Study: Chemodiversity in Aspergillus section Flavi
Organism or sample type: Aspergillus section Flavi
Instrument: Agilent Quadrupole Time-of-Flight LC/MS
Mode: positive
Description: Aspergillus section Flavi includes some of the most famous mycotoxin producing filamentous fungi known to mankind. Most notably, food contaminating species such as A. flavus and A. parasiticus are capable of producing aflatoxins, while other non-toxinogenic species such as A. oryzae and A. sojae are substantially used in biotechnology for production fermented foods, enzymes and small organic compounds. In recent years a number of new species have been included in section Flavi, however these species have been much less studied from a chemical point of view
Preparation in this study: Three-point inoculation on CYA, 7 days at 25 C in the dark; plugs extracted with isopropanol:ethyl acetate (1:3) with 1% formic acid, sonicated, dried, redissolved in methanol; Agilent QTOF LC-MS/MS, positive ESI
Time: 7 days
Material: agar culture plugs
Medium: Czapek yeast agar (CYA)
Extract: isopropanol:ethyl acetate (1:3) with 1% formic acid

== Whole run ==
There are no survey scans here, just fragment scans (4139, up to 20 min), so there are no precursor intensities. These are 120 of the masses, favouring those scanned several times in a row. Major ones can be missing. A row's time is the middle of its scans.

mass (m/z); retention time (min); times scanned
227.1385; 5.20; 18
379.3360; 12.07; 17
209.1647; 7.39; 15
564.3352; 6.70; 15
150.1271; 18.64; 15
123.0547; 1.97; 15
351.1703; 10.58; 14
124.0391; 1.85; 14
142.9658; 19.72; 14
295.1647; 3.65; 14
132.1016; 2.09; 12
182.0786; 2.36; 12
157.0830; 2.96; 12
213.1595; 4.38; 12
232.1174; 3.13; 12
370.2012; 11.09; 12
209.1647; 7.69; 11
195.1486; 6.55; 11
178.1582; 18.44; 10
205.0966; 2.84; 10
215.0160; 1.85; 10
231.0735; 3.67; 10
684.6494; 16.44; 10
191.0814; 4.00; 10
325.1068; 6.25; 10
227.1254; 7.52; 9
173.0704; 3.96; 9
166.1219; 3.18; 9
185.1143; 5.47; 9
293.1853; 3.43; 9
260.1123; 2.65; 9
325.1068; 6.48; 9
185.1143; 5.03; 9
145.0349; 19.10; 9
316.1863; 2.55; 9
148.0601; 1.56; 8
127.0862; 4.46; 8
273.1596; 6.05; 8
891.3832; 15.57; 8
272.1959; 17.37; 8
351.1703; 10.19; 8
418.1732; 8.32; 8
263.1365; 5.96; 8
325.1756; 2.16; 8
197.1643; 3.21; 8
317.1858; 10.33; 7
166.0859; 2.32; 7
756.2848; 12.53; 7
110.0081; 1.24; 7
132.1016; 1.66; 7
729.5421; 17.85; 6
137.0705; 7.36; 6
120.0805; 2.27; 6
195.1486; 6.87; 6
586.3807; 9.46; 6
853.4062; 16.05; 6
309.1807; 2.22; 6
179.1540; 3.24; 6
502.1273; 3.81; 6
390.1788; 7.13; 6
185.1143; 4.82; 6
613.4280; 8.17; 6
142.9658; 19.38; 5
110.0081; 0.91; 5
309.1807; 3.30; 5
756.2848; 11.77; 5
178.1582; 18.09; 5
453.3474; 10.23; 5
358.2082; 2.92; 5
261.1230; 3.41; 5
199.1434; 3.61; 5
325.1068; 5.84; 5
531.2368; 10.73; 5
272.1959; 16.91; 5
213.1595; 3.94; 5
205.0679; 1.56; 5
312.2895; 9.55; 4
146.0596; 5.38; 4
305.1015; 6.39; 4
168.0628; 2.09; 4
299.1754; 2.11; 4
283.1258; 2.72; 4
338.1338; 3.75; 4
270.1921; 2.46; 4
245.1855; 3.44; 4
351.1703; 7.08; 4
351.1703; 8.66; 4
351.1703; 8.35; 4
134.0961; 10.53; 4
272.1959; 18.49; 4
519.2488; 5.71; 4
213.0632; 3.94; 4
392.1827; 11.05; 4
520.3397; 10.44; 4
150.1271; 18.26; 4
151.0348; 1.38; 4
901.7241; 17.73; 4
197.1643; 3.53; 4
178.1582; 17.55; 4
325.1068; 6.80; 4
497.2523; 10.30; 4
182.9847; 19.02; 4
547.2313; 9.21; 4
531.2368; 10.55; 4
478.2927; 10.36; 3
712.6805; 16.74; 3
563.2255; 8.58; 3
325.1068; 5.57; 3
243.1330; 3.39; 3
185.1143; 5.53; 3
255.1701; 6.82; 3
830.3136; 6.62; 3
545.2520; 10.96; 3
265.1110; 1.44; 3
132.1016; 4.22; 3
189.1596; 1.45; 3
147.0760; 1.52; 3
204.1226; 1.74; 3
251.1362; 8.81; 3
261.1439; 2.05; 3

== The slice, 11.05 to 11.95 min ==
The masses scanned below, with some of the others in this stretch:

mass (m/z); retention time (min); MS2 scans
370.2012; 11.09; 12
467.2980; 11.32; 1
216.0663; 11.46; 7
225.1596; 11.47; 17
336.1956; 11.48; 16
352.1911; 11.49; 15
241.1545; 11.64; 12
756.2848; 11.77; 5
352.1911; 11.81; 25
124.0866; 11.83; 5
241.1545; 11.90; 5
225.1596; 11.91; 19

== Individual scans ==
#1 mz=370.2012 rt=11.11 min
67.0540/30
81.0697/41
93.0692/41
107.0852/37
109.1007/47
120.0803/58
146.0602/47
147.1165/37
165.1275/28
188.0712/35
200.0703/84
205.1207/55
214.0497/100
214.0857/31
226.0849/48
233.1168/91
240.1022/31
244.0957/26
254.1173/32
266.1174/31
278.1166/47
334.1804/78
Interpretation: Ion formula C22H28NO4+; adduct and structure open.
Fragment ions: 334.1804 C22H24NO2+ (loss of 2 H2O) | 266.1174 C17H16NO2+ | 254.1173 C16H16NO2+ | 244.0957 C14H14NO3+ | 240.1022 C15H14NO2+ | 233.1168 C14H17O3+ | 226.0849 C14H12NO2+ | 214.0857 C13H12NO2+ | 214.0497 C12H8NO3+ | 200.0703 C12H10NO2+ | 165.1275 C11H17O+ | 147.1165 C11H15+ | 146.0602 C9H8NO+ | 120.0803 C8H10N+ | 109.1007 C8H13+ | 107.0852 C8H11+ | 93.0692 C7H9+ | 81.0697 C6H9+ | 67.0540 C5H7+

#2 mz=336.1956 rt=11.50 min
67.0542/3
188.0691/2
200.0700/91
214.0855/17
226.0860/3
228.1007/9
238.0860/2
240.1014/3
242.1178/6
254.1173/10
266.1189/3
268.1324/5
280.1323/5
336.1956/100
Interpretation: Tentatively CC=CC1Oc2c(-c3ccccc3)c[nH]c(=O)c2C2C(C)CCCC12 (C22H25NO2, [M+H]+).
Fragment ions: 336.1956 C22H26NO2+ (precursor) | 280.1323 C18H18NO2+ (loss of C4H8) | 268.1324 C17H18NO2+ (loss of C5H8) | 254.1173 C16H16NO2+ (loss of C6H10) | 242.1178 C15H16NO2+ (loss of C7H10) | 228.1007 C14H14NO2+ | 214.0855 C13H12NO2+ | 200.0700 C12H10NO2+
Chance of each structure for C22H25NO2 [M+H]+: CC=CC1Oc2c(-c3ccccc3)c[nH]c(=O)c2C2C(C)CCCC12, p=59% | CC1CCCC2C=CC(C)C3(C(=O)NC=C(c4ccccc4)C3=O)C12, p=3% | not listed, p=38%

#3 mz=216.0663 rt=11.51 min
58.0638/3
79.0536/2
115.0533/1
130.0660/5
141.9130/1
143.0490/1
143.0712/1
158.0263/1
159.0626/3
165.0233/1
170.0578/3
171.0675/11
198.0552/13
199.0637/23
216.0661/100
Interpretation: Losses from the precursor: H2O to 198.0552, C3H2O3 to 130.0660. By mass alone: 79.0536 C6H7+.

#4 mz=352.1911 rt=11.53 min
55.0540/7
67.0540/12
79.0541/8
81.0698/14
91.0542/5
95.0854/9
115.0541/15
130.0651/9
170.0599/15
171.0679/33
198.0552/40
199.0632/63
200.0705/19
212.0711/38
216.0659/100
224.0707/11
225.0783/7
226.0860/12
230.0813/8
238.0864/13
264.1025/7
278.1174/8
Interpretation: Ion formula probably C22H26NO3+.
Fragment ions: 278.1174 C18H16NO2+ (loss of C4H10O) | 238.0864 C15H12NO2+ | 230.0813 C13H12NO3+ | 226.0860 C14H12NO2+ | 224.0707 C14H10NO2+ | 216.0659 C12H10NO3+ | 200.0705 C12H10NO2+ | 199.0632 C12H9NO2+• | 198.0552 C12H8NO2+ | 171.0679 C11H9NO+• | 170.0599 C11H8NO+ | 130.0651 C9H8N+ | 115.0541 C9H7+ | 95.0854 C7H11+ | 91.0542 C7H7+ | 81.0698 C6H9+ | 79.0541 C6H7+ | 67.0540 C5H7+ | 55.0540 C4H7+

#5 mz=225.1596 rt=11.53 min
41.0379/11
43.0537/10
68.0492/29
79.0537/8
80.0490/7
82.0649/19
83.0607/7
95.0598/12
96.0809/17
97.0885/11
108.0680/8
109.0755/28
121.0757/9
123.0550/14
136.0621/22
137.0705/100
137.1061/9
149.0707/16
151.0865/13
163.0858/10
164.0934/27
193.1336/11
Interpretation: Ion C12H21N2O2+, likely [M+H]+ of C12H20N2O2; structure open.
Fragment ions: 193.1336 C11H17N2O+ (loss of CH4O) | 164.0934 C9H12N2O+• | 163.0858 C9H11N2O+ | 151.0865 C8H11N2O+ (loss of C4H10O) | 137.1061 C8H13N2+ (loss of C4H8O2) | 137.0705 C7H9N2O+ (loss of C5H12O) | 136.0621 C7H8N2O+• | 123.0550 C6H7N2O+ | 121.0757 C7H9N2+ | 109.0755 C6H9N2+ | 96.0809 C6H10N+ | 95.0598 C5H7N2+ | 83.0607 C4H7N2+ | 82.0649 C5H8N+ | 80.0490 C5H6N+ | 79.0537 C6H7+ | 68.0492 C4H6N+ | 43.0537 C3H7+ | 41.0379 C3H5+
Chance of each structure for C12H20N2O2 [M+H]+: Aspergillic acid, CCC(C)c1cnc(CC(C)C)c(=O)n1O, p=50% | 3,6-di(butan-2-yl)-1-hydroxypyrazin-2-one, CCC(C)c1ncc(C(C)CC)n(O)c1=O, p=9% | not listed, p=41%

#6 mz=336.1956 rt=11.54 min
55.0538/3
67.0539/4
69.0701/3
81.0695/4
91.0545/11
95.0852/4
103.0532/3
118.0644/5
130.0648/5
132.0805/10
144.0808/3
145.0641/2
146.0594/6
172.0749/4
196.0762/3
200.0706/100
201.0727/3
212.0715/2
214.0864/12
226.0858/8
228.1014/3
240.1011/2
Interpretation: [M+H]+ of C22H25NO2; a weak lead is CC=CC1Oc2c(-c3ccccc3)c[nH]c(=O)c2C2C(C)CCCC12 or something close to it.
Fragment ions: 226.0858 C14H12NO2+ | 214.0864 C13H12NO2+ | 200.0706 C12H10NO2+ | 172.0749 C11H10NO+ | 146.0594 C9H8NO+ | 132.0805 C9H10N+ | 130.0648 C9H8N+ | 118.0644 C8H8N+ | 91.0545 C7H7+ | 81.0695 C6H9+ | 67.0539 C5H7+
Chance of each structure for C22H25NO2 [M+H]+: CC=CC1Oc2c(-c3ccccc3)c[nH]c(=O)c2C2C(C)CCCC12, p=35% | CC1CCCC2C=CC(C)C3(C(=O)NC=C(c4ccccc4)C3=O)C12, p=13% | CC=CC1Oc2c(-c3ccccc3)c[nH]c(=O)c2C2CC(C)CCC12, p=3% | C=C1CC(C)CC2(C)C(C)Oc3c(-c4ccccc4)c[nH]c(=O)c3C12 (in silico), p=3% | not listed, p=46%

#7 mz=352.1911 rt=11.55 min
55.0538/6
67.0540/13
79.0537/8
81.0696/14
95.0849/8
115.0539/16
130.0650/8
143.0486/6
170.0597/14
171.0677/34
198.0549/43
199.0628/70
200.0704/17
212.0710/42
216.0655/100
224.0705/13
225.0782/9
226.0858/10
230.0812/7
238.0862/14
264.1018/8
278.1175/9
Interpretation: Ion formula probably C22H26NO3+.
Fragment ions: 278.1175 C18H16NO2+ (loss of C4H10O) | 264.1018 C17H14NO2+ (loss of C5H12O) | 238.0862 C15H12NO2+ | 230.0812 C13H12NO3+ | 226.0858 C14H12NO2+ | 224.0705 C14H10NO2+ | 216.0655 C12H10NO3+ | 212.0710 C13H10NO2+ | 200.0704 C12H10NO2+ | 199.0628 C12H9NO2+• | 198.0549 C12H8NO2+ | 171.0677 C11H9NO+• | 170.0597 C11H8NO+ | 143.0486 C10H7O+ | 130.0650 C9H8N+ | 115.0539 C9H7+ | 95.0849 C7H11+ | 81.0696 C6H9+ | 79.0537 C6H7+ | 67.0540 C5H7+ | 55.0538 C4H7+

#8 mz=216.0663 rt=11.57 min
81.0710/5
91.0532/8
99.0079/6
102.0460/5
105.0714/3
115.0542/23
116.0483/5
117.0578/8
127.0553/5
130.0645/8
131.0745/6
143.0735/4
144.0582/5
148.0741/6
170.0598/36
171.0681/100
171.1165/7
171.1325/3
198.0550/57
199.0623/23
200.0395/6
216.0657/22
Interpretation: Losses from the precursor: H2O to 198.0550, CH2O2 to 170.0598. By mass alone: 130.0645 C9H8N+, 115.0542 C9H7+.

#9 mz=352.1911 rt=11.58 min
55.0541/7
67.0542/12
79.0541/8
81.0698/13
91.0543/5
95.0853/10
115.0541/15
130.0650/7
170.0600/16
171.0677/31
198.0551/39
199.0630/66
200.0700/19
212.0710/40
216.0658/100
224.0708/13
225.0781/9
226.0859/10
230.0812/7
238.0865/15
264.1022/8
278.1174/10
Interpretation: Ion formula probably C22H26NO3+.
Fragment ions: 278.1174 C18H16NO2+ (loss of C4H10O) | 264.1022 C17H14NO2+ (loss of C5H12O) | 238.0865 C15H12NO2+ | 230.0812 C13H12NO3+ | 226.0859 C14H12NO2+ | 224.0708 C14H10NO2+ | 216.0658 C12H10NO3+ | 212.0710 C13H10NO2+ | 200.0700 C12H10NO2+ | 199.0630 C12H9NO2+• | 198.0551 C12H8NO2+ | 171.0677 C11H9NO+• | 170.0600 C11H8NO+ | 130.0650 C9H8N+ | 115.0541 C9H7+ | 95.0853 C7H11+ | 91.0543 C7H7+ | 81.0698 C6H9+ | 79.0541 C6H7+ | 67.0542 C5H7+ | 55.0541 C4H7+

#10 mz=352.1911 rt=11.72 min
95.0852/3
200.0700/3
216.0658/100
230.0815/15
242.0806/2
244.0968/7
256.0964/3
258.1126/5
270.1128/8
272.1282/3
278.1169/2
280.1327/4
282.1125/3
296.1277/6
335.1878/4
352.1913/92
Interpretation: Ion formula C22H26NO3+; adduct and structure open.
Fragment ions: 352.1913 C22H26NO3+ (precursor) | 296.1277 C18H18NO3+ (loss of C4H8) | 270.1128 C16H16NO3+ (loss of C6H10) | 258.1126 C15H16NO3+ (loss of C7H10) | 244.0968 C14H14NO3+ | 230.0815 C13H12NO3+ | 216.0658 C12H10NO3+

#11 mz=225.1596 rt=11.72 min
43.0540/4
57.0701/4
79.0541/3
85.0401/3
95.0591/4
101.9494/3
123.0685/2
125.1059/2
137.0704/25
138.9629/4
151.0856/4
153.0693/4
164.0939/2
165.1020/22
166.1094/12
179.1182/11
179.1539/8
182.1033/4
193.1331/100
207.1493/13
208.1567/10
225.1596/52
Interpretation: Ion formula C12H21N2O2+; adduct and structure open.
Fragment ions: 225.1596 C12H21N2O2+ (precursor) | 207.1493 C12H19N2O+ (loss of H2O) | 193.1331 C11H17N2O+ (loss of CH4O) | 179.1539 C11H19N2+ (loss of CH2O2) | 179.1182 C10H15N2O+ (loss of C2H6O) | 166.1094 C9H14N2O+• | 165.1020 C9H13N2O+ (loss of C3H8O) | 137.0704 C7H9N2O+ (loss of C5H12O) | 43.0540 C3H7+

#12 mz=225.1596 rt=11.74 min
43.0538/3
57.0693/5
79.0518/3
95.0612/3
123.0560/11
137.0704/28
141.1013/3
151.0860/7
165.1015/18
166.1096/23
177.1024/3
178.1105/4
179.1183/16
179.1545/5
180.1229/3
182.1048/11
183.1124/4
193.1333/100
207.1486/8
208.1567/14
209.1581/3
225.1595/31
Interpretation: Ion formula C12H21N2O2+; adduct and structure open.
Fragment ions: 225.1595 C12H21N2O2+ (precursor) | 208.1567 C12H20N2O+• | 207.1486 C12H19N2O+ (loss of H2O) | 193.1333 C11H17N2O+ (loss of CH4O) | 182.1048 C9H14N2O2+• | 179.1545 C11H19N2+ (loss of CH2O2) | 179.1183 C10H15N2O+ (loss of C2H6O) | 166.1096 C9H14N2O+• | 165.1015 C9H13N2O+ (loss of C3H8O) | 151.0860 C8H11N2O+ (loss of C4H10O) | 137.0704 C7H9N2O+ (loss of C5H12O) | 123.0560 C6H7N2O+ | 57.0693 C4H9+

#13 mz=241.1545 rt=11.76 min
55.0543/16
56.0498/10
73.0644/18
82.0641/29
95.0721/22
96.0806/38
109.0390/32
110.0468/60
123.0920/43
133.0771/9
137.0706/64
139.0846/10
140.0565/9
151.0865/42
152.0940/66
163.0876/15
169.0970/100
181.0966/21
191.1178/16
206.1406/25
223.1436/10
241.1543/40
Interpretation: Ion C12H21N2O3+, likely [M+H]+ of C12H20N2O3; structure open.
Fragment ions: 241.1543 C12H21N2O3+ (precursor) | 223.1436 C12H19N2O2+ (loss of H2O) | 206.1406 C12H18N2O+• | 191.1178 C11H15N2O+ | 181.0966 C9H13N2O2+ (loss of C3H8O) | 169.0970 C8H13N2O2+ (loss of C4H8O) | 152.0940 C8H12N2O+• | 151.0865 C8H11N2O+ (loss of C4H10O2) | 137.0706 C7H9N2O+ | 123.0920 C7H11N2+ | 110.0468 C5H6N2O+• | 109.0390 C5H5N2O+ | 96.0806 C6H10N+ | 82.0641 C5H8N+ | 73.0644 C4H9O+ | 56.0498 C3H6N+ | 55.0543 C4H7+
Chance of each structure for C12H20N2O3 [M+H]+: Neohydroxyaspergillic Acid, CC(C)Cc1ncc(C(O)C(C)C)n(O)c1=O, p=19% | CCC(C)(O)c1cnc(CC(C)C)c(=O)n1O, p=16% | not listed, p=65%

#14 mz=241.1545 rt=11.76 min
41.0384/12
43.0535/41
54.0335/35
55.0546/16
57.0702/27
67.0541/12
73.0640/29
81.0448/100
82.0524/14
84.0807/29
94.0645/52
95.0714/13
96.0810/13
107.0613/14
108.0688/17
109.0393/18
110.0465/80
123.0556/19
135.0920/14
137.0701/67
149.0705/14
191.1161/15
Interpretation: Ion C12H21N2O3+, likely [M+H]+ of C12H20N2O3; structure open. Class: Diazines.
Fragment ions: 137.0701 C7H9N2O+ | 135.0920 C8H11N2+ | 123.0556 C6H7N2O+ | 110.0465 C5H6N2O+• | 109.0393 C5H5N2O+ | 108.0688 C6H8N2+• | 96.0810 C6H10N+ | 94.0645 C6H8N+ | 84.0807 C5H10N+ | 81.0448 C4H5N2+ | 73.0640 C4H9O+ | 67.0541 C5H7+ | 57.0702 C4H9+ | 55.0546 C4H7+ | 54.0335 C3H4N+ | 43.0535 C3H7+ | 41.0384 C3H5+
Chance of each structure for C12H20N2O3 [M+H]+: CCC(C)(O)c1cnc(CC(C)C)c(=O)n1O, p=23% | Neohydroxyaspergillic Acid, CC(C)Cc1ncc(C(O)C(C)C)n(O)c1=O, p=19% | not listed, p=58%

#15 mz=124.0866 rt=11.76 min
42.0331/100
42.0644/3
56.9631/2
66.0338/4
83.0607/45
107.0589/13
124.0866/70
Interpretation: Ion formula C6H10N3+; adduct and structure open.
Fragment ions: 124.0866 C6H10N3+ (precursor) | 83.0607 C4H7N2+ (loss of C2H3N) | 42.0331 C2H4N+ (loss of C4H6N2)

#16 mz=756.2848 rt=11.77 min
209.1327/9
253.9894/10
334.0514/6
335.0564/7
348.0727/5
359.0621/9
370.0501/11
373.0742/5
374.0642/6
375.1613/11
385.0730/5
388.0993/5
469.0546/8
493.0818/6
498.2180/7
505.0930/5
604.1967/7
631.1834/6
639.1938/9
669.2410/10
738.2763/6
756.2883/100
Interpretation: Formula only (level 4): C38H36F3N9O5, [M+H]+.
Fragment ions: 756.2883 C38H37F3N9O5+ (precursor) | 738.2763 C38H35F3N9O4+ (loss of H2O) | 669.2410 C36H32F3N6O4+ (loss of C2H5N3O) | 639.1938 C34H26F3N6O4+ | 631.1834 C36H24F3N5O3+• | 505.0930 C28H14FN4O5+ | 493.0818 C21H11F2N8O5+

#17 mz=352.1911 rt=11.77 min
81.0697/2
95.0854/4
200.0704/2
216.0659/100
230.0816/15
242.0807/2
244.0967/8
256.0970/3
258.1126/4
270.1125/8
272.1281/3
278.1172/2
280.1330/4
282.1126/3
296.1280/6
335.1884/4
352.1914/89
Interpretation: Ion formula C22H26NO3+; adduct and structure open.
Fragment ions: 352.1914 C22H26NO3+ (precursor) | 296.1280 C18H18NO3+ (loss of C4H8) | 270.1125 C16H16NO3+ (loss of C6H10) | 258.1126 C15H16NO3+ (loss of C7H10) | 244.0967 C14H14NO3+ | 230.0816 C13H12NO3+ | 216.0659 C12H10NO3+

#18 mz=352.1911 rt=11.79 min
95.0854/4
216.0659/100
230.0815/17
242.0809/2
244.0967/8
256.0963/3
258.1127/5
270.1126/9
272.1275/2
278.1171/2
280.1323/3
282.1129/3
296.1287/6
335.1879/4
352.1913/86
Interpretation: Ion formula C22H26NO3+; adduct and structure open.
Fragment ions: 352.1913 C22H26NO3+ (precursor) | 296.1287 C18H18NO3+ (loss of C4H8) | 270.1126 C16H16NO3+ (loss of C6H10) | 258.1127 C15H16NO3+ (loss of C7H10) | 244.0967 C14H14NO3+ | 230.0815 C13H12NO3+ | 216.0659 C12H10NO3+

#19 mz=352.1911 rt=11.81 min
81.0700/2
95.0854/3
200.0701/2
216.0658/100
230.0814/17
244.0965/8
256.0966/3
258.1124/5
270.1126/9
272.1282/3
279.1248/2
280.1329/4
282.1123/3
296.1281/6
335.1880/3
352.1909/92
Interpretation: Ion formula C22H26NO3+; adduct and structure open.
Fragment ions: 352.1909 C22H26NO3+ (precursor) | 296.1281 C18H18NO3+ (loss of C4H8) | 270.1126 C16H16NO3+ (loss of C6H10) | 258.1124 C15H16NO3+ (loss of C7H10) | 244.0965 C14H14NO3+ | 230.0814 C13H12NO3+ | 216.0658 C12H10NO3+

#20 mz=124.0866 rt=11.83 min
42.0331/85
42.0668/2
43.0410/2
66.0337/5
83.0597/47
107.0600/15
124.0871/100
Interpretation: Ion formula C6H10N3+; adduct and structure open.
Fragment ions: 124.0871 C6H10N3+ (precursor) | 107.0600 C6H7N2+ (loss of NH3) | 83.0597 C4H7N2+ (loss of C2H3N) | 66.0337 C4H4N+ (loss of C2H6N2) | 42.0331 C2H4N+ (loss of C4H6N2)

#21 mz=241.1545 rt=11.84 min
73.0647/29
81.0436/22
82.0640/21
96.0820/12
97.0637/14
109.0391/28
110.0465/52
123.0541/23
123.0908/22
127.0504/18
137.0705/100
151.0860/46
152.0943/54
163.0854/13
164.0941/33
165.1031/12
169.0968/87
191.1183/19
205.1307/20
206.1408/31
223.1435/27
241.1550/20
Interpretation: Ion C12H21N2O3+, likely [M+H]+ of C12H20N2O3; structure open.
Fragment ions: 241.1550 C12H21N2O3+ (precursor) | 223.1435 C12H19N2O2+ (loss of H2O) | 206.1408 C12H18N2O+• | 191.1183 C11H15N2O+ | 169.0968 C8H13N2O2+ (loss of C4H8O) | 164.0941 C9H12N2O+• | 163.0854 C9H11N2O+ | 152.0943 C8H12N2O+• | 151.0860 C8H11N2O+ (loss of C4H10O2) | 137.0705 C7H9N2O+ | 127.0504 C5H7N2O2+ | 123.0908 C7H11N2+ | 123.0541 C6H7N2O+ | 110.0465 C5H6N2O+• | 109.0391 C5H5N2O+ | 97.0637 C6H9O+ | 82.0640 C5H8N+ | 81.0436 C4H5N2+ | 73.0647 C4H9O+
Chance of each structure for C12H20N2O3 [M+H]+: Neohydroxyaspergillic Acid, CC(C)Cc1ncc(C(O)C(C)C)n(O)c1=O, p=19% | CCC(C)(O)c1cnc(CC(C)C)c(=O)n1O, p=16% | not listed, p=65%

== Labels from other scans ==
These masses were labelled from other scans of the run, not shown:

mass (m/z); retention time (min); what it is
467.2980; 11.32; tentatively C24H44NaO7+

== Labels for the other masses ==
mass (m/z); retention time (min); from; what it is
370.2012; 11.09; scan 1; C22H28NO4+
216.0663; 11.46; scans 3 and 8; unknown
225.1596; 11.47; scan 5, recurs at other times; probably C12H20N2O2 [M+H]+ (perhaps background, or a peak's tail)
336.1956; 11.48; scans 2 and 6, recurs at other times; tentatively CC=CC1Oc2c(-c3ccccc3)c[nH]c(=O)c2C2C(C)CCCC12, C22H25NO2 [M+H]+ (perhaps background, or a peak's tail)
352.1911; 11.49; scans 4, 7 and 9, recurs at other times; tentatively C22H26NO3+ (perhaps background, or a peak's tail)
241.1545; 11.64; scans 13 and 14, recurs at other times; probably C12H20N2O3 [M+H]+ (perhaps background, or a peak's tail)
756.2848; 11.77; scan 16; probably C38H36F3N9O5 [M+H]+
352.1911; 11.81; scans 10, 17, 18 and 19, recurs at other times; C22H26NO3+ (perhaps background, or a peak's tail)
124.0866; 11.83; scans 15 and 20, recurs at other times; C6H10N3+ (perhaps background, or a peak's tail)
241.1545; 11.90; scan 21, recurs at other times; probably C12H20N2O3 [M+H]+ (perhaps background, or a peak's tail)
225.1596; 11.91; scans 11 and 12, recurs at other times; C12H21N2O2+ (perhaps background, or a peak's tail)